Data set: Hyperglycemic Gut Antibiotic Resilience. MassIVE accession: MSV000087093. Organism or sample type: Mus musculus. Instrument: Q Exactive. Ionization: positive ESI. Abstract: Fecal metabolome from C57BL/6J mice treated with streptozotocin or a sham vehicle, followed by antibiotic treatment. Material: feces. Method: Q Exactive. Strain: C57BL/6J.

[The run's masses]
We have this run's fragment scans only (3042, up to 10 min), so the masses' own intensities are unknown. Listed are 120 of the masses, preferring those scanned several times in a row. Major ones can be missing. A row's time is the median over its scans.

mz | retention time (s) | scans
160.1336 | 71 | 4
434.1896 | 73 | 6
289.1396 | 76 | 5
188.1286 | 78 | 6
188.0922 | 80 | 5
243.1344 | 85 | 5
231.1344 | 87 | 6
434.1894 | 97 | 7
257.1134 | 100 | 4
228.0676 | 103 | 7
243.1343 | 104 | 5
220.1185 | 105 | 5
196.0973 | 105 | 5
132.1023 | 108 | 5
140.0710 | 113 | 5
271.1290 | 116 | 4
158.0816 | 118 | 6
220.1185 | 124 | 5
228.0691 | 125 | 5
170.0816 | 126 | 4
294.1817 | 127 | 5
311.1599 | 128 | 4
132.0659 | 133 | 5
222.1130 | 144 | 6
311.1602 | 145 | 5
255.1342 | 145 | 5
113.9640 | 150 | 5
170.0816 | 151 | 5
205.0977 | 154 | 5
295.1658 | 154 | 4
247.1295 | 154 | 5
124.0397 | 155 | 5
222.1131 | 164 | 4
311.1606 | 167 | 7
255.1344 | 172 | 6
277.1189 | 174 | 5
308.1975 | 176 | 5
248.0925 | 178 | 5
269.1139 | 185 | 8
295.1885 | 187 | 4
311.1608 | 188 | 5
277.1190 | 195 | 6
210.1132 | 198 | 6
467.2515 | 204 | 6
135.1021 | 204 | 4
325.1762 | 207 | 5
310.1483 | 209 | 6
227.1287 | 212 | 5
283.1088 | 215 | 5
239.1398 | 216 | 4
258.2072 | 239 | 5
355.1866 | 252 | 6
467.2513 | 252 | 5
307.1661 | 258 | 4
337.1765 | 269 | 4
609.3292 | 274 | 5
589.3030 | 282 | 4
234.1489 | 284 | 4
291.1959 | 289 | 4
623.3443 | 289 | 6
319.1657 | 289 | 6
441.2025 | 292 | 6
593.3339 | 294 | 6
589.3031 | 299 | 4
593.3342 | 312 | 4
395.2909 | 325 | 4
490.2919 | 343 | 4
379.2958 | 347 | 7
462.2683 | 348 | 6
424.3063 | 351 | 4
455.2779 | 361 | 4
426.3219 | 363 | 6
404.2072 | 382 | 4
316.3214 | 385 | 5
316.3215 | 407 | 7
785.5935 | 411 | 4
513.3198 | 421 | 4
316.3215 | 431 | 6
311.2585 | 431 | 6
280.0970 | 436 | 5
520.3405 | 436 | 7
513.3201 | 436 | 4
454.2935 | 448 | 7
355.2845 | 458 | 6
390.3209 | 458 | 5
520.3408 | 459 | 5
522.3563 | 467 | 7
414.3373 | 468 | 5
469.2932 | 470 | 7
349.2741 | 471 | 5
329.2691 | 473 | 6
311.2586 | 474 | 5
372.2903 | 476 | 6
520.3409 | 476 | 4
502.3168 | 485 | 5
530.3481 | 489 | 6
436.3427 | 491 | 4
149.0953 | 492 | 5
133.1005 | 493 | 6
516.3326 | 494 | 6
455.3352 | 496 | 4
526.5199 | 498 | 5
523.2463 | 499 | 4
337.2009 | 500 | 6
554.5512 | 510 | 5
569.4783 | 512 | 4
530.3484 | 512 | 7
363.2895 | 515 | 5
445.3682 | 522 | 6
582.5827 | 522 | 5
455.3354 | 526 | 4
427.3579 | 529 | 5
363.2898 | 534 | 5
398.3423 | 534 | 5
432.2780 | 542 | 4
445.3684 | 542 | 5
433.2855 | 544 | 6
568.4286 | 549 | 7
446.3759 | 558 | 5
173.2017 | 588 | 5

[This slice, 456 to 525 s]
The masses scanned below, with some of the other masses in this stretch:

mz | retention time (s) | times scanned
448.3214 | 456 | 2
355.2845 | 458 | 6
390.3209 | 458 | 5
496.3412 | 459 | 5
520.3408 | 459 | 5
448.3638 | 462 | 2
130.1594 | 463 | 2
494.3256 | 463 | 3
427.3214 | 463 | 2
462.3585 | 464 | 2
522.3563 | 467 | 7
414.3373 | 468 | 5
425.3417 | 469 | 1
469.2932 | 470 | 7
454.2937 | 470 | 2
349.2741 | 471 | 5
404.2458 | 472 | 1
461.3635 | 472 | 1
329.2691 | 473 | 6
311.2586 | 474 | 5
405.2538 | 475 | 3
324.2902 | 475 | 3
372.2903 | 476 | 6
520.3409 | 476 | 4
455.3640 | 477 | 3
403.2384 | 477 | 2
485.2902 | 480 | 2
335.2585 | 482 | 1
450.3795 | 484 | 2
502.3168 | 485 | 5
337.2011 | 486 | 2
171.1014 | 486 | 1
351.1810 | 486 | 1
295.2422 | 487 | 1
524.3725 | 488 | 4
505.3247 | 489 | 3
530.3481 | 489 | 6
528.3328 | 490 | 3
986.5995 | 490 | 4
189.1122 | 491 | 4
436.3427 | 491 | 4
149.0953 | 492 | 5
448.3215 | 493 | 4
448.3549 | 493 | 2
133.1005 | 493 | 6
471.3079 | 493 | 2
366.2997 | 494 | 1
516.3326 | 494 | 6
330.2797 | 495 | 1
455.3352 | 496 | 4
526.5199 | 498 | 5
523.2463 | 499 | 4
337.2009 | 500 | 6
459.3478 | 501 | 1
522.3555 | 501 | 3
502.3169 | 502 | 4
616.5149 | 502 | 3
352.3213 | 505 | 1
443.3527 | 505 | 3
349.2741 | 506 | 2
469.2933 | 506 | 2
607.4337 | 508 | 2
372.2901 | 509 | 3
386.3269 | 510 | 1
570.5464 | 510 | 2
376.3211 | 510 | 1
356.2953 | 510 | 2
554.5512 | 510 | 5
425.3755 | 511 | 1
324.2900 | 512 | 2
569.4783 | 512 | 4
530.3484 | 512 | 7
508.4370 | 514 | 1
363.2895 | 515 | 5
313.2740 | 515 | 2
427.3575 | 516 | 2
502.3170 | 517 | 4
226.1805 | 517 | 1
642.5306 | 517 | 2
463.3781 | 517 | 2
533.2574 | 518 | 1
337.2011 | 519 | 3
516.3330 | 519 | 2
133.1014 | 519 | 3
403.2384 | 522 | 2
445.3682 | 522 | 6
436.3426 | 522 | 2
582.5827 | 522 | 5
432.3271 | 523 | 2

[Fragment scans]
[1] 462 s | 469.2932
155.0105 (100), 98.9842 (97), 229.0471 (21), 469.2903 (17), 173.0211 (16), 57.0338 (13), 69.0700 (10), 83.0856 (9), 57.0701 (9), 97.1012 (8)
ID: Lipid LPG O-16:1 (C22H45O8P, [M+H]+); chains and positions are not fixed. (p = 0.93).
Annotated peaks: 57.0338 C3H5O+; 57.0701 C4H9+; 69.0700 C5H9+; 83.0856 C6H11+; 97.1012 C7H13+; 98.9842 H4O4P+; 155.0105 C3H8O5P+; 173.0211 C3H10O6P+; 229.0471 C6H14O7P+; 469.2903 precursor

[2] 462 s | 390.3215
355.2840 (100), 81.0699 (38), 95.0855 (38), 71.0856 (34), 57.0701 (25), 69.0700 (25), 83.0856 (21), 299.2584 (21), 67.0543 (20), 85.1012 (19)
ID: Composition C21H44NO5+; not identified further. (p = 1.00).
Annotated peaks: 57.0701 C4H9+; 67.0543 C5H7+; 69.0700 C5H9+; 71.0856 C5H11+; 81.0699 C6H9+; 83.0856 C6H11+; 85.1012 C6H13+; 95.0855 C7H11+; 299.2584 C18H35O3+ (C3H9NO2 lost); 355.2840 C21H39O4+ (H2O + NH3 lost)

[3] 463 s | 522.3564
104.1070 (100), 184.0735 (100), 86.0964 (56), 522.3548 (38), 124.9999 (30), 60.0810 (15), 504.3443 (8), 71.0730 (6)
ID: lysophosphatidylcholine; LPC 18:1; C26H52NO7P; [M+H]+.
Annotated peaks: 60.0810 C3H10N+; 86.0964 C5H12N+; 104.1070 C5H14NO+; 124.9999 C2H6O4P+; 184.0735 C5H15NO4P+; 504.3443 C26H51NO6P+ (H2O lost); 522.3548 precursor

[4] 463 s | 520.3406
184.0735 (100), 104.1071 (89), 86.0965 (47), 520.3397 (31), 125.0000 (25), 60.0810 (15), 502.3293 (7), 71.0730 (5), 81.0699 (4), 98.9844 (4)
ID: Fragments are those of a lysophosphatidylcholine. Mass fits LPC 18:2, C26H50NO7P, as [M+H]+.
Annotated peaks: 60.0810 C3H10N+; 86.0965 C5H12N+; 104.1071 C5H14NO+; 125.0000 C2H6O4P+; 184.0735 C5H15NO4P+; 502.3293 C26H49NO6P+ (H2O lost); 520.3397 precursor

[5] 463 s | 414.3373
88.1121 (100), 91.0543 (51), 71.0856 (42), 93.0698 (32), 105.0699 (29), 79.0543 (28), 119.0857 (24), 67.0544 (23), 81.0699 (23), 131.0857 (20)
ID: Composition C27H44NO2+; not identified further. (p = 0.99).
Annotated peaks: 67.0544 C5H7+; 71.0856 C5H11+; 79.0543 C6H7+; 81.0699 C6H9+; 88.1121 C5H14N+; 91.0543 C7H7+; 93.0698 C7H9+; 105.0699 C8H9+; 119.0857 C9H11+; 131.0857 C10H11+

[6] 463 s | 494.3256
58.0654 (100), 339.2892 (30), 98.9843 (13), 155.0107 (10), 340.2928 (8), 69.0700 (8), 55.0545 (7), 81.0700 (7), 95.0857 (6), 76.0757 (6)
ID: Likely formula C24H48NO7P ([M+H]+, ion C24H49NO7P+). (p = 0.96). Likely class: Glycerophospholipids.
Annotated peaks: 55.0545 C4H7+; 58.0654 C3H8N+; 69.0700 C5H9+; 76.0757 C3H10NO+; 81.0700 C6H9+; 95.0857 C7H11+; 98.9843 H4O4P+; 155.0107 C3H8O5P+; 339.2892 C21H39O3+ (C3H10NO4P lost)
Possible structures for C24H48NO7P [M+H]+ (probability): 0.21 CCCCCCCCC=CCCCCCCCC(=O)OCC(O)COP(=O)(O)OCCNC (in silico); 0.79 not listed

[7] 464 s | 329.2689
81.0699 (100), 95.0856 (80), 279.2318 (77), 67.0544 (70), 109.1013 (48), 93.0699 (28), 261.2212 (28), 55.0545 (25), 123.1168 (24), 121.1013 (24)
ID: Composition C19H37O4+; not identified further. (p = 1.00).
Annotated peaks: 55.0545 C4H7+; 67.0544 C5H7+; 81.0699 C6H9+; 93.0699 C7H9+; 95.0856 C7H11+; 109.1013 C8H13+; 121.1013 C9H13+; 123.1168 C9H15+; 261.2212 C18H29O+; 279.2318 C18H31O2+

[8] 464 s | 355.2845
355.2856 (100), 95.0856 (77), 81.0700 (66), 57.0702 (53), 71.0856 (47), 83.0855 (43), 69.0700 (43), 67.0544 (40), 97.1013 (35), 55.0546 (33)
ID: Composition C21H39O4+; not identified further. (p = 1.00).
Annotated peaks: 55.0546 C4H7+; 57.0702 C4H9+; 67.0544 C5H7+; 69.0700 C5H9+; 71.0856 C5H11+; 81.0700 C6H9+; 83.0855 C6H11+; 95.0856 C7H11+; 97.1013 C7H13+; 355.2856 precursor

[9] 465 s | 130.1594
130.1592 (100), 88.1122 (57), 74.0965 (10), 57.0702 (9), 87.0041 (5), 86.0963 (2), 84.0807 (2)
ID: Composition C8H20N+; not identified further. (p = 1.00).
Annotated peaks: 57.0702 C4H9+ (C4H11N lost); 74.0965 C4H12N+ (C4H8 lost); 88.1122 C5H14N+ (C3H6 lost); 130.1592 precursor

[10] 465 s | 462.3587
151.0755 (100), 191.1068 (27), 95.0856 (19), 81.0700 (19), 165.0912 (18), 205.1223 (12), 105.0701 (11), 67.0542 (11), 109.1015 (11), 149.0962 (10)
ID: Likely formula C28H44O4 ([M+NH4]+, ion C28H48NO4+). (p = 0.97).
Annotated peaks: 67.0542 C5H7+; 81.0700 C6H9+; 95.0856 C7H11+; 105.0701 C8H9+; 109.1015 C8H13+; 149.0962 C10H13O+; 151.0755 C9H11O2+; 165.0912 C10H13O2+; 191.1068 C12H15O2+; 205.1223 C13H17O2+
Possible structures for C28H44O4 [M+NH4]+ (probability): 0.09 COc1cc(C)c(O)c(CC=C(C)CCC=C(C)CCC(O)C(C)(O)CCC=C(C)C)c1; 0.05 COc1cc(C)c(O)c(CC=C(C)CC(O)C=C(C)CCC=C(C)C(O)CCC(C)C)c1; 0.05 CC(=CCCC1(C)CCc2cc(O)c(C)c(C)c2O1)CCC=C(C)CCC(O)C(C)(C)O (in silico); 0.81 not listed

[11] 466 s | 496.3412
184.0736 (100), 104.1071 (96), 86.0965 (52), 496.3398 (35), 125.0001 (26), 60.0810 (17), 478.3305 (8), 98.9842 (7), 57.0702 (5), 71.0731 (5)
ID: LPC 16:0, C24H50NO7P, [M+H]+; lysophosphatidylcholine by its class-specific fragments.
Annotated peaks: 57.0702 C4H9+; 60.0810 C3H10N+; 86.0965 C5H12N+; 98.9842 H4O4P+; 104.1071 C5H14NO+; 125.0001 C2H6O4P+; 184.0736 C5H15NO4P+; 478.3305 C24H49NO6P+ (H2O lost); 496.3398 precursor

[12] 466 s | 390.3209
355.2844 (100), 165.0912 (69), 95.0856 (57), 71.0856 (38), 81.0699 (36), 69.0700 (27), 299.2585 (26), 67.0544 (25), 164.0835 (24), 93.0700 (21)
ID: Best ion formula, uncertain: C21H44NO5+. (p = 0.70).
Annotated peaks: 67.0544 C5H7+; 69.0700 C5H9+; 71.0856 C5H11+; 81.0699 C6H9+; 93.0700 C7H9+; 95.0856 C7H11+; 164.0835 C10H12O2+•; 165.0912 C10H13O2+; 299.2585 C18H35O3+ (C3H9NO2 lost); 355.2844 C21H39O4+ (H2O + NH3 lost)

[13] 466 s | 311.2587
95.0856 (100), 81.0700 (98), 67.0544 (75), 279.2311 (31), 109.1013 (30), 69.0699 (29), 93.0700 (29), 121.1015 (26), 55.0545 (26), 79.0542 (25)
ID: Composition C19H35O3+; not identified further. (p = 1.00).
Annotated peaks: 55.0545 C4H7+; 67.0544 C5H7+; 69.0699 C5H9+; 79.0542 C6H7+; 81.0700 C6H9+; 93.0700 C7H9+; 95.0856 C7H11+; 109.1013 C8H13+; 121.1015 C9H13+ (C10H22O3 lost); 279.2311 C18H31O2+ (CH4O lost)

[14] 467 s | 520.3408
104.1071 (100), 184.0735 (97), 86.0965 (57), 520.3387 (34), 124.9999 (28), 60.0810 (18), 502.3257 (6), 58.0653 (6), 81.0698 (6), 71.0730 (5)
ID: [M+H]+ of LPC 18:2, C26H50NO7P (rule-based lipid annotation).
Annotated peaks: 58.0653 C3H8N+; 60.0810 C3H10N+; 81.0698 C6H9+; 86.0965 C5H12N+; 104.1071 C5H14NO+; 124.9999 C2H6O4P+; 184.0735 C5H15NO4P+; 520.3387 precursor

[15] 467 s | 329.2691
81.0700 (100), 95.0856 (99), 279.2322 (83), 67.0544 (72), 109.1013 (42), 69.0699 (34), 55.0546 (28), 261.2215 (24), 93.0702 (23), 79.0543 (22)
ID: Composition C19H37O4+; not identified further. (p = 1.00).
Annotated peaks: 55.0546 C4H7+; 67.0544 C5H7+; 69.0699 C5H9+; 79.0543 C6H7+; 81.0700 C6H9+; 93.0702 C7H9+; 95.0856 C7H11+; 109.1013 C8H13+; 261.2215 C18H29O+; 279.2322 C18H31O2+

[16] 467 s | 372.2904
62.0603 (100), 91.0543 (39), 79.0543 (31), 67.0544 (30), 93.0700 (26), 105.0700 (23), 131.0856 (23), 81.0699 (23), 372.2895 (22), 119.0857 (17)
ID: Level 3: NAE 22:6 | C24H37NO2 | [M+H]+.
Annotated peaks: 62.0603 C2H8NO+; 67.0544 C5H7+; 79.0543 C6H7+; 81.0699 C6H9+; 91.0543 C7H7+; 93.0700 C7H9+; 105.0700 C8H9+; 119.0857 C9H11+; 131.0856 C10H11+; 372.2895 precursor

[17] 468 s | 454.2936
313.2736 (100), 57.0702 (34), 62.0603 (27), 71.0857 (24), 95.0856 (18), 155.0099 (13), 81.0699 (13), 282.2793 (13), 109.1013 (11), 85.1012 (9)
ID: lysophosphatidylethanolamine; LPE 16:0; C21H44NO7P; [M+H]+.
Annotated peaks: 57.0702 C4H9+; 62.0603 C2H8NO+; 71.0857 C5H11+; 81.0699 C6H9+; 85.1012 C6H13+; 95.0856 C7H11+; 109.1013 C8H13+; 155.0099 C3H8O5P+; 282.2793 C18H36NO+ (C3H9O6P lost); 313.2736 C19H37O3+ (C2H8NO4P lost)

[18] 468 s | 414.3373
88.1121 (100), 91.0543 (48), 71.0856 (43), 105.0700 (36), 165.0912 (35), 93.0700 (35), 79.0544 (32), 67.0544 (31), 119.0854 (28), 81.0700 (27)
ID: Composition C27H44NO2+; not identified further. (p = 0.99).
Annotated peaks: 67.0544 C5H7+; 71.0856 C5H11+; 79.0544 C6H7+; 81.0700 C6H9+; 88.1121 C5H14N+; 91.0543 C7H7+; 93.0700 C7H9+; 105.0700 C8H9+; 119.0854 C9H11+; 165.0912 C10H13O2+

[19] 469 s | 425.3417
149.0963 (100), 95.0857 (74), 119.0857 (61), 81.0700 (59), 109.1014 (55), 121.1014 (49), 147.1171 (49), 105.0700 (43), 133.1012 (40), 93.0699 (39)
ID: Level 4: C29H45O2+.
Annotated peaks: 81.0700 C6H9+; 93.0699 C7H9+; 95.0857 C7H11+; 105.0700 C8H9+; 109.1014 C8H13+; 119.0857 C9H11+; 121.1014 C9H13+; 133.1012 C10H13+; 147.1171 C11H15+; 149.0963 C10H13O+

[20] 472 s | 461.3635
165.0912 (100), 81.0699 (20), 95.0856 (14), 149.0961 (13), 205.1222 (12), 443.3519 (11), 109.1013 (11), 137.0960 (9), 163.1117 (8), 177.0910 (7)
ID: Composition C29H49O4+; not identified further. (p = 1.00).
Annotated peaks: 81.0699 C6H9+; 95.0856 C7H11+; 109.1013 C8H13+; 137.0960 C9H13O+; 149.0961 C10H13O+; 163.1117 C11H15O+; 165.0912 C10H13O2+; 177.0910 C11H13O2+; 205.1222 C13H17O2+; 443.3519 C29H47O3+ (H2O lost)

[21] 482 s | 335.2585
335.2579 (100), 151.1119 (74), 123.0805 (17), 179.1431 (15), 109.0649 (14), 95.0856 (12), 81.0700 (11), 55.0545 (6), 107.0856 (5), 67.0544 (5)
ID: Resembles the [M+H]+ spectrum of FA 18:4 (m/z 277.2162); the precursor differs by +C3H6O. 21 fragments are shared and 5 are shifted. Likely C21H34O3, observed as [M+H]+. The formula is firmer than the structure.
Annotated peaks: 55.0545 C4H7+; 67.0544 C5H7+; 81.0700 C6H9+; 95.0856 C7H11+; 107.0856 C8H11+; 109.0649 C7H9O+; 123.0805 C8H11O+; 151.1119 C10H15O+ (C11H20O2 lost); 179.1431 C12H19O+ (C9H16O2 lost); 335.2579 precursor

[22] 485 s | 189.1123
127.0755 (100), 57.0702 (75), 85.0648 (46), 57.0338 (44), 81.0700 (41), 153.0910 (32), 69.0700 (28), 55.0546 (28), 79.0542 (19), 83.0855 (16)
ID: Composition C9H17O4+; not identified further. (p = 0.99).
Annotated peaks: 55.0546 C4H7+ (C5H10O4 lost); 57.0338 C3H5O+ (C6H12O3 lost); 57.0702 C4H9+ (C5H8O4 lost); 69.0700 C5H9+ (C4H8O4 lost); 79.0542 C6H7+; 81.0700 C6H9+ (C3H8O4 lost); 83.0855 C6H11+ (C3H6O4 lost); 85.0648 C5H9O+ (C4H8O3 lost); 127.0755 C7H11O2+ (C2H6O2 lost); 153.0910 C9H13O2+ (2 H2O lost)

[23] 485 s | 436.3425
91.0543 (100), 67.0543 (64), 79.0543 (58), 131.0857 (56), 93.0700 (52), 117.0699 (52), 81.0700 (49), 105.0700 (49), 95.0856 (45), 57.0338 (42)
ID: Composition C26H46NO4+; not identified further. (p = 0.99).
Annotated peaks: 57.0338 C3H5O+; 67.0543 C5H7+; 79.0543 C6H7+; 81.0700 C6H9+; 91.0543 C7H7+; 93.0700 C7H9+; 95.0856 C7H11+; 105.0700 C8H9+; 117.0699 C9H9+; 131.0857 C10H11+

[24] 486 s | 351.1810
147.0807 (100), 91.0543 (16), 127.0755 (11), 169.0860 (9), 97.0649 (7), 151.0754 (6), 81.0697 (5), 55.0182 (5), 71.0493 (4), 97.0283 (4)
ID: Composition C19H27O6+; not identified further. (p = 0.99).
Annotated peaks: 55.0182 C3H3O+; 71.0493 C4H7O+; 81.0697 C6H9+; 91.0543 C7H7+; 97.0283 C5H5O2+; 97.0649 C6H9O+; 127.0755 C7H11O2+; 147.0807 C10H11O+; 151.0754 C9H11O2+; 169.0860 C9H13O3+ (C10H14O3 lost)

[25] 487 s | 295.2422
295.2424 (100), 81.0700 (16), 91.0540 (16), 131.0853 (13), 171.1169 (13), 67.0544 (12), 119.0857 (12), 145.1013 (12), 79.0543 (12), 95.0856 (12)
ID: Best ion formula, uncertain: C22H31+. (p = 0.82).
Annotated peaks: 67.0544 C5H7+; 79.0543 C6H7+; 81.0700 C6H9+; 91.0540 C7H7+; 95.0856 C7H11+; 119.0857 C9H11+ (C13H20 lost); 131.0853 C10H11+ (C12H20 lost); 145.1013 C11H13+ (C11H18 lost); 171.1169 C13H15+ (C9H16 lost); 295.2424 precursor

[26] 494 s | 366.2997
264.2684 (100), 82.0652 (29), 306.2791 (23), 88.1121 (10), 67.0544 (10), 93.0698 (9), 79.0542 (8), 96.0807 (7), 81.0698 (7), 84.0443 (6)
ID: Composition C22H40NO3+; not identified further. (p = 0.99).
Annotated peaks: 67.0544 C5H7+; 79.0542 C6H7+; 81.0698 C6H9+; 82.0652 C5H8N+; 84.0443 C4H6NO+; 88.1121 C5H14N+; 93.0698 C7H9+; 96.0807 C6H10N+; 264.2684 C18H34N+ (C4H6O3 lost); 306.2791 C20H36NO+ (C2H4O2 lost)

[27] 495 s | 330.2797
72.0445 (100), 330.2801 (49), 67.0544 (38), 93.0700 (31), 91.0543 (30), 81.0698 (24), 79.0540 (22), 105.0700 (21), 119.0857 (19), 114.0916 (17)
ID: Composition C22H36NO+; not identified further. (p = 0.99).
Annotated peaks: 67.0544 C5H7+; 72.0445 C3H6NO+; 79.0540 C6H7+; 81.0698 C6H9+; 91.0543 C7H7+; 93.0700 C7H9+; 105.0700 C8H9+; 114.0916 C6H12NO+; 119.0857 C9H11+; 330.2801 precursor

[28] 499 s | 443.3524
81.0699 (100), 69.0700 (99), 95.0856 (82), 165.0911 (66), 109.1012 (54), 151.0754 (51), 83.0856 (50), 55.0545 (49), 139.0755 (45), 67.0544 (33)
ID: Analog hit: ergocalciferol | C=C1CCC(O)CC1=CC=C1CCCC2(C)C1CCC2C(C)C=CC(C)C(C)C | [M+H]+ | delta +46.0055 | +CH2O2. 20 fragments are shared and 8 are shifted. Formula C29H46O3, [M+H]+. The formula is firmer than the structure.
Annotated peaks: 55.0545 C4H7+; 67.0544 C5H7+; 69.0700 C5H9+; 81.0699 C6H9+; 83.0856 C6H11+; 95.0856 C7H11+; 109.1012 C8H13+; 139.0755 C8H11O2+; 151.0754 C9H11O2+; 165.0911 C10H13O2+

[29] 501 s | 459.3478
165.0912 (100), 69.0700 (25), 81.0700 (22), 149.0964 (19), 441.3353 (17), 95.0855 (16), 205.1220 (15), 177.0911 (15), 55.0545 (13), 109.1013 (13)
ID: Composition C29H47O4+; not identified further. (p = 1.00).
Annotated peaks: 55.0545 C4H7+; 69.0700 C5H9+; 81.0700 C6H9+; 95.0855 C7H11+; 109.1013 C8H13+; 149.0964 C10H13O+; 165.0912 C10H13O2+; 177.0911 C11H13O2+; 205.1220 C13H17O2+; 441.3353 C29H45O3+ (H2O lost)

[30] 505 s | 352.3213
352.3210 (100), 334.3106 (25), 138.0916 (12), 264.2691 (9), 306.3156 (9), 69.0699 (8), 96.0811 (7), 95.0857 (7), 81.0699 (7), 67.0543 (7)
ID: Composition C22H42NO2+; not identified further. (p = 0.97).
Annotated peaks: 67.0543 C5H7+; 69.0699 C5H9+; 81.0699 C6H9+; 95.0857 C7H11+; 96.0811 C6H10N+; 138.0916 C8H12NO+; 264.2691 C18H34N+ (C4H8O2 lost); 306.3156 C21H40N+ (CH2O2 lost); 334.3106 C22H40NO+ (H2O lost); 352.3210 precursor

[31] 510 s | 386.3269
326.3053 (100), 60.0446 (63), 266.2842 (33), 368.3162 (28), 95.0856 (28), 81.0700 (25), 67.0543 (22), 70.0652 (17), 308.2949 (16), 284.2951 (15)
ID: Composition C22H44NO4+; not identified further. (p = 1.00). Likely class: Carboxylic acids and derivatives.
Annotated peaks: 60.0446 C2H6NO+; 67.0543 C5H7+; 70.0652 C4H8N+; 81.0700 C6H9+; 95.0856 C7H11+; 266.2842 C18H36N+ (C4H8O4 lost); 284.2951 C18H38NO+ (C4H6O3 lost); 308.2949 C20H38NO+ (C2H6O3 lost); 326.3053 C20H40NO2+ (C2H4O2 lost); 368.3162 C22H42NO3+ (H2O lost)

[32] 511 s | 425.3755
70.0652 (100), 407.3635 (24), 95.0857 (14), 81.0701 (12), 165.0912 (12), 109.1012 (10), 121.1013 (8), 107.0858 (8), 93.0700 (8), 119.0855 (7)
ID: Level 4: C25H48N2O3 | [M+H]+.
Annotated peaks: 70.0652 C4H8N+; 81.0701 C6H9+; 93.0700 C7H9+; 95.0857 C7H11+; 107.0858 C8H11+; 109.1012 C8H13+; 119.0855 C9H11+; 121.1013 C9H13+; 165.0912 C10H13O2+; 407.3635 C25H47N2O2+ (H2O lost)

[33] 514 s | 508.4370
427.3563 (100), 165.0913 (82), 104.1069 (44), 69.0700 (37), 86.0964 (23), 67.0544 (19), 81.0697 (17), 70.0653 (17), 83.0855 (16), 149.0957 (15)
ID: Best ion formula, uncertain: C31H58NO4+. (p = 0.55).
Annotated peaks: 67.0544 C5H7+; 69.0700 C5H9+; 81.0697 C6H9+; 83.0855 C6H11+; 149.0957 C10H13O+; 165.0913 C10H13O2+; 427.3563 C29H47O2+

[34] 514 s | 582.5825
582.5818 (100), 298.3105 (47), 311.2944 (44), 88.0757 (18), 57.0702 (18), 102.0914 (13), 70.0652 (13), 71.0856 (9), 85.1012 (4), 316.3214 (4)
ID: Composition C37H76NO3+; not identified further. (p = 0.98).
Annotated peaks: 57.0702 C4H9+; 71.0856 C5H11+; 85.1012 C6H13+; 298.3105 C19H40NO+; 311.2944 C20H39O2+; 316.3214 C19H42NO2+; 582.5818 precursor

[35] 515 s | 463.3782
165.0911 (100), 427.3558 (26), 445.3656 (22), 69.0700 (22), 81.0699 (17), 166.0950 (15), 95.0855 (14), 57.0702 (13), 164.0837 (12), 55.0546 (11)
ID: Composition C29H51O4+; not identified further. (p = 0.97).
Annotated peaks: 55.0546 C4H7+; 57.0702 C4H9+; 69.0700 C5H9+; 81.0699 C6H9+; 95.0855 C7H11+; 164.0837 C10H12O2+•; 165.0911 C10H13O2+; 427.3558 C29H47O2+ (2 H2O lost)

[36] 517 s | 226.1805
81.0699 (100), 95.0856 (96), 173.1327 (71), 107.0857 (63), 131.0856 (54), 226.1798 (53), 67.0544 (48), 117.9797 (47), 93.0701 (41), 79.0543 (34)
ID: Composition C13H24NO2+; not identified further. (p = 1.00).
Annotated peaks: 67.0544 C5H7+ (C8H17NO2 lost); 79.0543 C6H7+ (C7H17NO2 lost); 81.0699 C6H9+ (C7H15NO2 lost); 93.0701 C7H9+ (C6H15NO2 lost); 95.0856 C7H11+ (C6H13NO2 lost); 107.0857 C8H11+ (C5H13NO2 lost); 131.0856 C10H11+; 173.1327 C13H17+ (2 H2O + NH3 lost); 226.1798 precursor

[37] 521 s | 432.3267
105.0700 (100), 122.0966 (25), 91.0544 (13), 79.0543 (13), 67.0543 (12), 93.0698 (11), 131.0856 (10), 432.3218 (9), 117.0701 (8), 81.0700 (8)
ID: Likely formula C30H41NO ([M+H]+, ion C30H42NO+). (p = 0.76).
Annotated peaks: 67.0543 C5H7+; 79.0543 C6H7+; 81.0700 C6H9+; 91.0544 C7H7+; 93.0698 C7H9+; 105.0700 C8H9+; 117.0701 C9H9+; 122.0966 C8H12N+; 131.0856 C10H11+; 432.3218 precursor

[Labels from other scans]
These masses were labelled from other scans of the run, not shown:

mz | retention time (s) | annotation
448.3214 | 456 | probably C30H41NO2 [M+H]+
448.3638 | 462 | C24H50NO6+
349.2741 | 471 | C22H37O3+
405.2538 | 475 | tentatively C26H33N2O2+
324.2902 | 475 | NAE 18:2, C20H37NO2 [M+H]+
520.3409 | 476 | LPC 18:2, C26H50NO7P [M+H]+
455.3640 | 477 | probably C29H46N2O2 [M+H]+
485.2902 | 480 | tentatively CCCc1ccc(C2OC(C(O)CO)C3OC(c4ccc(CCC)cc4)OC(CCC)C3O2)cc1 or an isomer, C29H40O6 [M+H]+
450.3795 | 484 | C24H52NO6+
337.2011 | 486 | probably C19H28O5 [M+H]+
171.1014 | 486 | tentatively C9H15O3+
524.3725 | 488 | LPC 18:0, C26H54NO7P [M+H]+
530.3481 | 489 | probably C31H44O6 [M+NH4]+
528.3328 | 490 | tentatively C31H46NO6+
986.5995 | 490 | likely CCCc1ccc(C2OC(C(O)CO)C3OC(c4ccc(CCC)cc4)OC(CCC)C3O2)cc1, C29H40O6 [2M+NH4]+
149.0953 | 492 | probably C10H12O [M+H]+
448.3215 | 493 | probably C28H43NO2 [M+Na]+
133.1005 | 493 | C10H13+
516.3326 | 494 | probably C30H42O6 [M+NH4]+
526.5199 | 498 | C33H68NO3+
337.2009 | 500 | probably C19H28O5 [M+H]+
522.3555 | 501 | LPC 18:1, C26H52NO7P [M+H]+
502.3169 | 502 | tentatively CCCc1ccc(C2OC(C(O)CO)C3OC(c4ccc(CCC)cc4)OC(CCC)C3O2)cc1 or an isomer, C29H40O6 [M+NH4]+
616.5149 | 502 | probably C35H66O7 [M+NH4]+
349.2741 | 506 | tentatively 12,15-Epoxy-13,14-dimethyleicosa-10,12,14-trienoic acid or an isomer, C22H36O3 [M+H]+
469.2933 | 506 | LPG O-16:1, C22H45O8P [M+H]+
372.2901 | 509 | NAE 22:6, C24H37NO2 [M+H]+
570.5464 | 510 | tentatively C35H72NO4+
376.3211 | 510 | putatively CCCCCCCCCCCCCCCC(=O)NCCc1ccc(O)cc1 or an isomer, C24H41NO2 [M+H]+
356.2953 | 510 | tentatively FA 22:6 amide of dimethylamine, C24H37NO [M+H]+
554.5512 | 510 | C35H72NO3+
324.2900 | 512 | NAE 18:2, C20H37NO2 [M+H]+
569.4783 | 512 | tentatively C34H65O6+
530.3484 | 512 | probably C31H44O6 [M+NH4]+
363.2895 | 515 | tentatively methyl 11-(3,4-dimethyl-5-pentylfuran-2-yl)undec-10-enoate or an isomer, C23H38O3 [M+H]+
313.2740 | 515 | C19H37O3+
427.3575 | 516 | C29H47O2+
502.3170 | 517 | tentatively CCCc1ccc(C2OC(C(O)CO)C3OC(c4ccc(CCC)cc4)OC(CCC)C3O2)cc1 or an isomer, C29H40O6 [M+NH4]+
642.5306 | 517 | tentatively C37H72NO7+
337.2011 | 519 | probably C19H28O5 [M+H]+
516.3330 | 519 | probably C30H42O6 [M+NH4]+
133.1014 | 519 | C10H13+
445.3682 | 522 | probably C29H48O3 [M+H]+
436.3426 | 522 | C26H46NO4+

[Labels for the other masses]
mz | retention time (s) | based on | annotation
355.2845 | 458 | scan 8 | C21H39O4+
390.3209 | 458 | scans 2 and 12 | C21H44NO5+
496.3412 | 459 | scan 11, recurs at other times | LPC 16:0, C24H50NO7P [M+H]+ (perhaps background, or a peak's tail)
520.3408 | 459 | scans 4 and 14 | LPC 18:2, C26H50NO7P [M+H]+
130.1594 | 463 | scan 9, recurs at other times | C8H20N+ (perhaps background, or a peak's tail)
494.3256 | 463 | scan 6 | probably C24H48NO7P [M+H]+
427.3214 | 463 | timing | probably [M+H-H2O]+ of the molecule that gives 462.3585 (C28H44O4)
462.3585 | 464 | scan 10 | probably C28H44O4 [M+NH4]+
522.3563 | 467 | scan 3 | LPC 18:1, C26H52NO7P [M+H]+
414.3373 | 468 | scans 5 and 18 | C27H44NO2+
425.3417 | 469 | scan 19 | C29H45O2+
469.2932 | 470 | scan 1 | LPG O-16:1, C22H45O8P [M+H]+
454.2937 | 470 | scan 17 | LPE 16:0, C21H44NO7P [M+H]+
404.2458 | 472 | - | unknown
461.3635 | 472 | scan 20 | C29H49O4+
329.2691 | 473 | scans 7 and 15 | C19H37O4+
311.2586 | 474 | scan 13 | C19H35O3+
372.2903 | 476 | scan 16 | NAE 22:6, C24H37NO2 [M+H]+
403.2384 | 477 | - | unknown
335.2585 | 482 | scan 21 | probably C21H34O3 [M+H]+
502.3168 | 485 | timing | probably [M+NH4]+ of the molecule that gives 986.5995 (C29H40O6)
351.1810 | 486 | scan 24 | C19H27O6+
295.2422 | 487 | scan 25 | tentatively C22H31+
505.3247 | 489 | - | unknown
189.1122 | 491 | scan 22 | C9H17O4+
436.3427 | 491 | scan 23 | C26H46NO4+
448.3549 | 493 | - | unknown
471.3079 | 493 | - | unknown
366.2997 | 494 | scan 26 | C22H40NO3+
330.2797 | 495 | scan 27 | C22H36NO+
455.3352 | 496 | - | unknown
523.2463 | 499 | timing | probably [M+K]+ of the molecule that gives 502.3169 (C29H40O6)
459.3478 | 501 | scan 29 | C29H47O4+
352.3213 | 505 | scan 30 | C22H42NO2+
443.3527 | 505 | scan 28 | probably C29H46O3 [M+H]+
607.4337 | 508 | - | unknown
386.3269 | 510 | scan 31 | C22H44NO4+
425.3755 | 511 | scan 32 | probably C25H48N2O3 [M+H]+
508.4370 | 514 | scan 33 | tentatively C31H58NO4+
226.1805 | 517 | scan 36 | C13H24NO2+
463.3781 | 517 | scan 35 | C29H51O4+
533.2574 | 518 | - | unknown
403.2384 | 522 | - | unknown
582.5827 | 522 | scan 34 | C37H76NO3+
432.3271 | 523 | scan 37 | probably C30H41NO [M+H]+

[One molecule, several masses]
- At 464 s, 2 masses probably come from one molecule, C28H44O4: 462.3585 [M+NH4]+ and 427.3214 [M+H-H2O]+.
- At 490 s, 2 masses probably come from one molecule, likely CCCc1ccc(C2OC(C(O)CO)C3OC(c4ccc(CCC)cc4)OC(CCC)C3O2)cc1 (C29H40O6): 986.5995 [2M+NH4]+ and 502.3168 [M+NH4]+.
- At 502 s, 2 masses probably come from one molecule, tentatively CCCc1ccc(C2OC(C(O)CO)C3OC(c4ccc(CCC)cc4)OC(CCC)C3O2)cc1 or an isomer (C29H40O6): 502.3169 [M+NH4]+ and 523.2463 [M+K]+.